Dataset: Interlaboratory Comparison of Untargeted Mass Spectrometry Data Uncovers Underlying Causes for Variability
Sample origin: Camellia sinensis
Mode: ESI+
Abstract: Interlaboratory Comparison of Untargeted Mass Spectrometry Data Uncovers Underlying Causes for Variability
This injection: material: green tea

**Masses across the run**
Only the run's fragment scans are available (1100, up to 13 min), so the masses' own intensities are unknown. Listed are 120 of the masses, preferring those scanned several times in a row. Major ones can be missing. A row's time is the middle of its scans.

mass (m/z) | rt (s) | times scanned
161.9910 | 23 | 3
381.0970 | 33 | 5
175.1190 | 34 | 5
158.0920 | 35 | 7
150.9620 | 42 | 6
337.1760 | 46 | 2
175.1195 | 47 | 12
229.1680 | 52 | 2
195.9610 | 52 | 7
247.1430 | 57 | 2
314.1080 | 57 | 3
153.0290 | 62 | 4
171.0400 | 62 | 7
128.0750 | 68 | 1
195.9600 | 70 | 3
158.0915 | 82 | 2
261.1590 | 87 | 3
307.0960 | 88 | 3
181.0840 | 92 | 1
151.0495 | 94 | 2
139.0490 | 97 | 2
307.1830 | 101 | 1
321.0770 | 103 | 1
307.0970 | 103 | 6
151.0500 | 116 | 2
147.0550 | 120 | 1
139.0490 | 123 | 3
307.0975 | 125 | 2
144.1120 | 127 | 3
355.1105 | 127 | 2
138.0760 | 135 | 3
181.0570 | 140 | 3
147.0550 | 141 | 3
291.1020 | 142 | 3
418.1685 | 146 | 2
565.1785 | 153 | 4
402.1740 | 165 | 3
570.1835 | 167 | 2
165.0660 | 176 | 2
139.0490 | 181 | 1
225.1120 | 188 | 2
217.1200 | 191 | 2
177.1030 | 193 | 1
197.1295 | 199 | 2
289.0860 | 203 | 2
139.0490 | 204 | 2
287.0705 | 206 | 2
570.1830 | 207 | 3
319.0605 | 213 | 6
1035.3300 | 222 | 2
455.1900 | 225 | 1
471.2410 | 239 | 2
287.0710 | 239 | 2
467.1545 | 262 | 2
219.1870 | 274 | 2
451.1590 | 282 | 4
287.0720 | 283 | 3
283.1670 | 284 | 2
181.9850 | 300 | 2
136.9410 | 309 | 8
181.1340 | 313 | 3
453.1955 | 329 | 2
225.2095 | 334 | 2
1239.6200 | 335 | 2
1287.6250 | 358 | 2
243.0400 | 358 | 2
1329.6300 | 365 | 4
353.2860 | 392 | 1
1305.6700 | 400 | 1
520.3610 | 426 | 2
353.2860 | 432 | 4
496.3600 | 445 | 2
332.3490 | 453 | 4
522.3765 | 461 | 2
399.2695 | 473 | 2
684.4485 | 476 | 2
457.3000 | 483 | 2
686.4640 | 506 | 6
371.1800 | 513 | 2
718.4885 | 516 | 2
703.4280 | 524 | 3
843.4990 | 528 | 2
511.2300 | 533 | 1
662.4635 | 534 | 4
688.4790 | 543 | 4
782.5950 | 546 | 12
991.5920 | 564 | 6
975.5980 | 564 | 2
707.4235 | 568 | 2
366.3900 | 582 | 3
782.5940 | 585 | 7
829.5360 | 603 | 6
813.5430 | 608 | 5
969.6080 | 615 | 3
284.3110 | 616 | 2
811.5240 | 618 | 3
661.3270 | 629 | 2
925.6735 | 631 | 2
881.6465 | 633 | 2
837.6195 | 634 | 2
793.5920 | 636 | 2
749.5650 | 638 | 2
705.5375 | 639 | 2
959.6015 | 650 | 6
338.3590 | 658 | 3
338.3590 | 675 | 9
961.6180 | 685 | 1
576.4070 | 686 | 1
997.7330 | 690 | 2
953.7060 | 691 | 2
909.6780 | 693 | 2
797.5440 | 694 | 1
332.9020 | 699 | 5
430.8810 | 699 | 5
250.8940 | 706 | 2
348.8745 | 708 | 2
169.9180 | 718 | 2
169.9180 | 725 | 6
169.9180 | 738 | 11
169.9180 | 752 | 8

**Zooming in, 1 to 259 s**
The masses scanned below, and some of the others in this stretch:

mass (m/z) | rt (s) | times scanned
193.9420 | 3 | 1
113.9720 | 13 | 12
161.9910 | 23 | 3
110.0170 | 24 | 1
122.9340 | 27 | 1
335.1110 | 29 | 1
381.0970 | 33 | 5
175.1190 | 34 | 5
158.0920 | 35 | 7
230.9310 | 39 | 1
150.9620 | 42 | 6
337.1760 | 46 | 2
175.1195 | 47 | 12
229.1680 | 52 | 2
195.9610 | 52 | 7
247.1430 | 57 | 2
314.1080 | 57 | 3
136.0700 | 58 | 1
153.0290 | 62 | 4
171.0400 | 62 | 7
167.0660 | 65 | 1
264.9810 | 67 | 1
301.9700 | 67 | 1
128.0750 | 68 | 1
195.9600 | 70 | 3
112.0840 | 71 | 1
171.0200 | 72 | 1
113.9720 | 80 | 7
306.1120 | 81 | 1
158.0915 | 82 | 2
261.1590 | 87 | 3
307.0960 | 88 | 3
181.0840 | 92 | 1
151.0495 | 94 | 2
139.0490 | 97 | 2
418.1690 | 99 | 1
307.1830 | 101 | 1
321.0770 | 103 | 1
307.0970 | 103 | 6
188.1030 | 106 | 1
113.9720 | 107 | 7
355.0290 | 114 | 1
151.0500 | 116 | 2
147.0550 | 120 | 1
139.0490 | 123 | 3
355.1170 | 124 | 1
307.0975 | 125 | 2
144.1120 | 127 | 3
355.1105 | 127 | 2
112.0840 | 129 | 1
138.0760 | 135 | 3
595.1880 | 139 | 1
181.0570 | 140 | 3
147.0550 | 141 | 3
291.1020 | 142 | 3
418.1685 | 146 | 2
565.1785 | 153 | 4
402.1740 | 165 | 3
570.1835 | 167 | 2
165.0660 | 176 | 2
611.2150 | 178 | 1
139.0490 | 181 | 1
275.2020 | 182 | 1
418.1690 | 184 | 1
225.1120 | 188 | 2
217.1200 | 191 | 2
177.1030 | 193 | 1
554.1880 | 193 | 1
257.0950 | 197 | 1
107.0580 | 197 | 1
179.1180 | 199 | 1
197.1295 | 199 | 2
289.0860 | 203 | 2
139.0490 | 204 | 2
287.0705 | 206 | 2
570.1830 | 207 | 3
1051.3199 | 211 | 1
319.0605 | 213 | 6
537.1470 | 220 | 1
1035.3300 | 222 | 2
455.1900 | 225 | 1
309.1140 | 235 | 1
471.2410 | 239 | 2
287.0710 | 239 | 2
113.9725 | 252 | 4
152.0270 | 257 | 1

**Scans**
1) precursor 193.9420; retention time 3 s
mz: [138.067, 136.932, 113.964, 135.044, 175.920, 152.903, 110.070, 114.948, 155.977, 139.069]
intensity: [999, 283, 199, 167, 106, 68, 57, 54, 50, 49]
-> Likely inorganic or metal-containing ion. Estimated probability 0.80.

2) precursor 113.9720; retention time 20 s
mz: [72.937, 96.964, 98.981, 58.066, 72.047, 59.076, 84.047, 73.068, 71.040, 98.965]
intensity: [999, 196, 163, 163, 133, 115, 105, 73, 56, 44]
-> Likely inorganic or metal-containing ion. Estimated probability 0.80.

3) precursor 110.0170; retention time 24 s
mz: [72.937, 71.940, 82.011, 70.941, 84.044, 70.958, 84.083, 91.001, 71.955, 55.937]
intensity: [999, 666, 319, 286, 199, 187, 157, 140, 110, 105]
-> Likely inorganic or metal-containing ion. A better scan would help confirm this. Estimated probability 0.78.

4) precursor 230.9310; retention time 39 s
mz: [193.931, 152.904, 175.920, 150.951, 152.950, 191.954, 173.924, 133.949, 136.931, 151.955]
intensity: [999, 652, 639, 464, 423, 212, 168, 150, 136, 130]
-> Likely inorganic or metal-containing ion. Estimated probability 0.80.

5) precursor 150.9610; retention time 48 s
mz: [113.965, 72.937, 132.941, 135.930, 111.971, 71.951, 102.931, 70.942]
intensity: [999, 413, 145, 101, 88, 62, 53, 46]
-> Likely inorganic or metal-containing ion. Estimated probability 0.80.

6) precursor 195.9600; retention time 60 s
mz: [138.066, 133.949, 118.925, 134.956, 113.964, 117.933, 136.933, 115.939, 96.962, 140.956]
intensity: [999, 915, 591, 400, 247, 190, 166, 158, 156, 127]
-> Likely inorganic or metal-containing ion. Estimated probability 0.80.

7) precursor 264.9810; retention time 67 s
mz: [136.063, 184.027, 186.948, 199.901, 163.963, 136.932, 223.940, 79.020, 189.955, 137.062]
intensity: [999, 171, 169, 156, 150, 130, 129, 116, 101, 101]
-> Likely inorganic or metal-containing ion. A better scan would help confirm this. Estimated probability 0.71.

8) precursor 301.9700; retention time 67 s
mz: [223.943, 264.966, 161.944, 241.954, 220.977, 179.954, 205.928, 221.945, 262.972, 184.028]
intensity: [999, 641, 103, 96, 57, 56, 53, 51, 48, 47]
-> Likely inorganic or metal-containing ion. Estimated probability 0.80.

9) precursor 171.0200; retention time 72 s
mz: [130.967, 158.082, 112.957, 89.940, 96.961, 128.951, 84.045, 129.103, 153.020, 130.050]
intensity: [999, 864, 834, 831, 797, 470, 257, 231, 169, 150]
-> Likely inorganic or metal-containing ion. Estimated probability 0.80.

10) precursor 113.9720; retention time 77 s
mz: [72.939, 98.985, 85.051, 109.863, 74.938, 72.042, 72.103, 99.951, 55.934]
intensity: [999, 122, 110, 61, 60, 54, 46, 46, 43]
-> Likely inorganic or metal-containing ion. Estimated probability 0.80.

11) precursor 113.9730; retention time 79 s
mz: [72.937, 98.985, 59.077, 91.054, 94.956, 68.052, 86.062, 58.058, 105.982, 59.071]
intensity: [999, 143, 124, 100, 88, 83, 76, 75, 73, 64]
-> Likely inorganic or metal-containing ion. Estimated probability 0.80.

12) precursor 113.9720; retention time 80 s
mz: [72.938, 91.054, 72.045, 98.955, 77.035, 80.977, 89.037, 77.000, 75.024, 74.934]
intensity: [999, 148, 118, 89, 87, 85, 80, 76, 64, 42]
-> Likely inorganic or metal-containing ion. Estimated probability 0.80.

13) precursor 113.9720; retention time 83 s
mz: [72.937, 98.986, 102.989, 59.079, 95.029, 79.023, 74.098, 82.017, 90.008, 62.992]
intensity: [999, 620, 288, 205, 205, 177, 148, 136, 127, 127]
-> Likely inorganic or metal-containing ion. A better scan would help confirm this. Estimated probability 0.78.

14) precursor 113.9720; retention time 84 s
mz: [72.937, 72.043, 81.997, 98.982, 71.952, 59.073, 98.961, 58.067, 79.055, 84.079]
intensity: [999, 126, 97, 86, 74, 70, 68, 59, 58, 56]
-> Likely inorganic or metal-containing ion. A better scan would help confirm this. Estimated probability 0.78.

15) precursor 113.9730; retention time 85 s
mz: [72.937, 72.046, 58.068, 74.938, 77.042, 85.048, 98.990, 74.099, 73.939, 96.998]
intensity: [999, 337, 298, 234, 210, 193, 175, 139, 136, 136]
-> Likely inorganic or metal-containing ion. A better scan would help confirm this. Estimated probability 0.65.

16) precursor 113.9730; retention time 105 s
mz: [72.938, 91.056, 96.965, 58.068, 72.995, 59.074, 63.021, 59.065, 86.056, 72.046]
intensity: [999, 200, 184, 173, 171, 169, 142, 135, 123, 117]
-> Likely inorganic or metal-containing ion. A better scan would help confirm this. Estimated probability 0.78.

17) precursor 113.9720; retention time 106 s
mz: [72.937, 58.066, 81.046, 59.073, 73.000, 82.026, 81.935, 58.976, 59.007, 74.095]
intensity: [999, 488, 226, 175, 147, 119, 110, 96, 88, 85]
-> Likely inorganic or metal-containing ion. A better scan would help confirm this. Estimated probability 0.78.

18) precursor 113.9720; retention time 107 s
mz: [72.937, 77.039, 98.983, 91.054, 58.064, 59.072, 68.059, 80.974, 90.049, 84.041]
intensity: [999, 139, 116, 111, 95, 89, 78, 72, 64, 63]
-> Likely inorganic or metal-containing ion. Estimated probability 0.80.

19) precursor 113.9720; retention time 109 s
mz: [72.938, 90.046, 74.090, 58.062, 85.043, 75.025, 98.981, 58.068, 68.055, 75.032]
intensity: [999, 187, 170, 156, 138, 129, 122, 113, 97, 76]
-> Likely inorganic or metal-containing ion. A better scan would help confirm this. Estimated probability 0.78.

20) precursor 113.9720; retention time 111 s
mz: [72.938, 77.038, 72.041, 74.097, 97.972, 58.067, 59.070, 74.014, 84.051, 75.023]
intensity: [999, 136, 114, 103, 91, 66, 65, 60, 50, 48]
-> Likely inorganic or metal-containing ion. A better scan would help confirm this. Estimated probability 0.78.

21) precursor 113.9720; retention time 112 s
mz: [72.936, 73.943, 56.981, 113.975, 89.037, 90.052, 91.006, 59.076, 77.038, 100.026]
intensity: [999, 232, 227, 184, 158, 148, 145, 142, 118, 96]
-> Likely inorganic or metal-containing ion. A better scan would help confirm this. Estimated probability 0.78.

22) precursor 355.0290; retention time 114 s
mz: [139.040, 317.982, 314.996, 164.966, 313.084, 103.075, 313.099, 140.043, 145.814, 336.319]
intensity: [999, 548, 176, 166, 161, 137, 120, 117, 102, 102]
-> Ion formula probably C14H16BrN2O4+. Estimated probability 0.57.
Assigned peaks: 103.075: C5H11O2+; 139.040: C7H7O3+; 164.966: C3H6BrN2O+; 314.996: C11H12BrN2O4+

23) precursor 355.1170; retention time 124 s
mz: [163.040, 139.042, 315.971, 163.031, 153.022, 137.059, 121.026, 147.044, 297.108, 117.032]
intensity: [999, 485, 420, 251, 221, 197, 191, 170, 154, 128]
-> Ion formula probably C20H19O6+. Much of the strong signal is not assigned to this ion.

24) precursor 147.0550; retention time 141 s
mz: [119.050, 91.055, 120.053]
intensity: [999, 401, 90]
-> Ion formula C8H7N2O+; adduct and structure open.

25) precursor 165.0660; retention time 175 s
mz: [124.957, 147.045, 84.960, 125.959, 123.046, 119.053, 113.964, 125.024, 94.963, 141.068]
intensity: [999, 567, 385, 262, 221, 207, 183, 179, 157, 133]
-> Likely inorganic or metal-containing ion. A better scan would help confirm this. Estimated probability 0.78.

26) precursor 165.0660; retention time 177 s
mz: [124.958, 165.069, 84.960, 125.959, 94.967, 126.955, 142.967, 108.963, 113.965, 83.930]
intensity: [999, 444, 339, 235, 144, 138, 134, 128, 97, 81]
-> Likely inorganic or metal-containing ion. A better scan would help confirm this. Estimated probability 0.78.

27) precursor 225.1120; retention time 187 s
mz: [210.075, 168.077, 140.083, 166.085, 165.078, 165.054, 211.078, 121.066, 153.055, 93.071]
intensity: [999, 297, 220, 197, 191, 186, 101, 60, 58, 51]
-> Ion formula probably C12H17O4+. A better scan would help confirm this.

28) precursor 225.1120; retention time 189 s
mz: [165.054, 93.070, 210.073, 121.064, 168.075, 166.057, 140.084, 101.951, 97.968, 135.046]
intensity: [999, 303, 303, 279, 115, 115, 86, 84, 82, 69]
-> C12H17O4+; most likely C12H16O4 as [M+H]+. No structure assigned. Estimated probability 0.85.
Assigned peaks: 93.070: C7H9+; 121.064: C8H9O+; 135.046: C8H7O2+; 165.054: C9H9O3+

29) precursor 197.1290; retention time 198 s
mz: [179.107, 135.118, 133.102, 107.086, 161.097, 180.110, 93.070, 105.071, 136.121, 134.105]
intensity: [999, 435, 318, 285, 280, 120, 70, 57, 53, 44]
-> Ion formula probably C10H17N2O2+.

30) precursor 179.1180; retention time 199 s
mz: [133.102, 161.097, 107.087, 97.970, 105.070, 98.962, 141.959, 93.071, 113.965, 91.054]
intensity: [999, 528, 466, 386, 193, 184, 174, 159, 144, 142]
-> Ion formula C10H15N2O+; adduct and structure open.

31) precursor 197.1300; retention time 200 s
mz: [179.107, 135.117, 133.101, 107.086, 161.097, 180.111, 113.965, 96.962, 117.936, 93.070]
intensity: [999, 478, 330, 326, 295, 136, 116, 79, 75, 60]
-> Ion formula probably C10H17N2O2+.

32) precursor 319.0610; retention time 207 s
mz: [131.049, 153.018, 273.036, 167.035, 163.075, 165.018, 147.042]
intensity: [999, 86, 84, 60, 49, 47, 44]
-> Reads as calcium adduct ion (CaC13H15N2O5+). Estimated probability 0.53.

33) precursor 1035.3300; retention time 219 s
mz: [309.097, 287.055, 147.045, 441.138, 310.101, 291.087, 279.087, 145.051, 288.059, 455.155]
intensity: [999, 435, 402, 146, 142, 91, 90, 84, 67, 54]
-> Ion formula probably C48H59O25+. Estimated probability 0.65.
Assigned peaks: 145.051: C6H9O4+; 147.045: C9H7O2+; 279.087: C14H15O6+; 287.055: C15H11O6+; 291.087: C15H15O6+; 309.097: C15H17O7+; 441.138: C20H25O11+; 455.155: C21H27O11+

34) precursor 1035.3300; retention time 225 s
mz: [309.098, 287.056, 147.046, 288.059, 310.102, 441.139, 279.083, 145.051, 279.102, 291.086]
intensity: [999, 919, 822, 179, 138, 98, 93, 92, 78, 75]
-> Ion formula probably C48H59O25+. Estimated probability 0.65.
Assigned peaks: 145.051: C6H9O4+; 147.046: C9H7O2+; 279.083: C21H11O+; 279.102: C18H15O3+; 287.056: C15H11O6+; 291.086: C15H15O6+; 309.098: C15H17O7+; 441.139: C20H25O11+

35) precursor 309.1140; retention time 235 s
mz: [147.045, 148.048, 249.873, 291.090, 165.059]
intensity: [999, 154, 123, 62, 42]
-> Ion formula probably C19H17O4+. Estimated probability 0.54.
Assigned peaks: 147.045: C9H7O2+

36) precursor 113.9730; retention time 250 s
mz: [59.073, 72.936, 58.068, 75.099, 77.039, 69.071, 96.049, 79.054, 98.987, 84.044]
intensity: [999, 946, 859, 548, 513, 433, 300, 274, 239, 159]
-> Likely inorganic or metal-containing ion. A better scan would help confirm this. Estimated probability 0.55.

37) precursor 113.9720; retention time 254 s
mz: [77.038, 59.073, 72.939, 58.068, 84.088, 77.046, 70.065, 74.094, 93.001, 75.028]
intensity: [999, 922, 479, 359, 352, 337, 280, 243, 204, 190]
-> Likely inorganic or metal-containing ion. A better scan would help confirm this. Estimated probability 0.78.

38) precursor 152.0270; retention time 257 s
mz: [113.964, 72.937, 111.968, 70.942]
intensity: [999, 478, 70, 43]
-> Likely inorganic or metal-containing ion. Estimated probability 0.80.

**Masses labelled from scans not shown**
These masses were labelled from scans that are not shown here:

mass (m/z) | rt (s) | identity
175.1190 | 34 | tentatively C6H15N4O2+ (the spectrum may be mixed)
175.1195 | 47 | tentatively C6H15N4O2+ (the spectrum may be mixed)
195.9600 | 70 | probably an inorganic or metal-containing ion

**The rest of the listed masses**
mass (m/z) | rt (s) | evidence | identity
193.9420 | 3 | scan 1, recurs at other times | probably an inorganic or metal-containing ion (perhaps background, or a peak's tail)
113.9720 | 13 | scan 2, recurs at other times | probably an inorganic or metal-containing ion (perhaps background, or a peak's tail)
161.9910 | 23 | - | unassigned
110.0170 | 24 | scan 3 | probably an inorganic or metal-containing ion
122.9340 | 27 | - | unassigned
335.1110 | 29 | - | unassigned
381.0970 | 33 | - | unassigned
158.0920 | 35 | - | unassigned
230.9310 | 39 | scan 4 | probably an inorganic or metal-containing ion
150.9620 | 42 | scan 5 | probably an inorganic or metal-containing ion
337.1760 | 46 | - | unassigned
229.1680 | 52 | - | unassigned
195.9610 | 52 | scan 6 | probably an inorganic or metal-containing ion
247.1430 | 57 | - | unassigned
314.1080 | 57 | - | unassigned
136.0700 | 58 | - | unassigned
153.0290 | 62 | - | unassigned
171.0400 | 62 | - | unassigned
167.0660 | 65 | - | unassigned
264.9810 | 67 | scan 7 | probably an inorganic or metal-containing ion
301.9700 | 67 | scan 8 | probably an inorganic or metal-containing ion
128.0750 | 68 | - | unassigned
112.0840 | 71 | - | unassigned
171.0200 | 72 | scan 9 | probably an inorganic or metal-containing ion
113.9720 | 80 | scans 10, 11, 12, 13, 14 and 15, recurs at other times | probably an inorganic or metal-containing ion (perhaps background, or a peak's tail)
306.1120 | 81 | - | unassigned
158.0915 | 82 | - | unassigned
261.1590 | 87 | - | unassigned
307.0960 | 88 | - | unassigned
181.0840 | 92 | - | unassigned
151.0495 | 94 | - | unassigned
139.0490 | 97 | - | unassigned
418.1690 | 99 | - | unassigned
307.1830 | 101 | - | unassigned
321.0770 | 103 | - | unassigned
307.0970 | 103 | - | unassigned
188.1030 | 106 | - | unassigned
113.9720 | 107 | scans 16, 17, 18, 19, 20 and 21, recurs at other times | probably an inorganic or metal-containing ion (perhaps background, or a peak's tail)
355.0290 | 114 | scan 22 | tentatively C14H16BrN2O4+
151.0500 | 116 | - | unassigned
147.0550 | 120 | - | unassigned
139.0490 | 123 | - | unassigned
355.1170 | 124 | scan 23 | tentatively C20H19O6+ (the spectrum may be mixed)
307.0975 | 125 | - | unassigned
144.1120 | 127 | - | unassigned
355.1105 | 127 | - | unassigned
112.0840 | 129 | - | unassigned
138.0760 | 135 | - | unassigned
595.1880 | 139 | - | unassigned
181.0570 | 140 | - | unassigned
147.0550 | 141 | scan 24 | probably C8H7N2O+
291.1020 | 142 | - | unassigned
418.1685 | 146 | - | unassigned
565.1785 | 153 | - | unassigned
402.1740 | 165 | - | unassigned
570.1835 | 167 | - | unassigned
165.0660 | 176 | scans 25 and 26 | probably an inorganic or metal-containing ion
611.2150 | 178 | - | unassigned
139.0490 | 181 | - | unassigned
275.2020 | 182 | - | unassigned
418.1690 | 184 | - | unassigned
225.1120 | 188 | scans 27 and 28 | probably C12H16O4 [M+H]+
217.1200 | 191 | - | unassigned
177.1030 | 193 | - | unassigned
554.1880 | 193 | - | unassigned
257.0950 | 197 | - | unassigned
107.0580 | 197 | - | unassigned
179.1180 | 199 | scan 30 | probably C10H15N2O+
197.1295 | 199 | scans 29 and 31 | tentatively C10H17N2O2+
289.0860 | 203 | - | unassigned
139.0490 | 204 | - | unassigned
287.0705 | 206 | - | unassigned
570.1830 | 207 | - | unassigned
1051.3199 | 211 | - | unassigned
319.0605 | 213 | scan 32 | probably a calcium adduct ion
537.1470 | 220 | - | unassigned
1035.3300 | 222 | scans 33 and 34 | tentatively C48H59O25+
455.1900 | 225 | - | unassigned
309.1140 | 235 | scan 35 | tentatively C19H17O4+
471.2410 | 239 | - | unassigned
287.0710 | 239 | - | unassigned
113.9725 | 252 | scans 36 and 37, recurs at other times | probably an inorganic or metal-containing ion (perhaps background, or a peak's tail)
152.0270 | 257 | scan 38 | probably an inorganic or metal-containing ion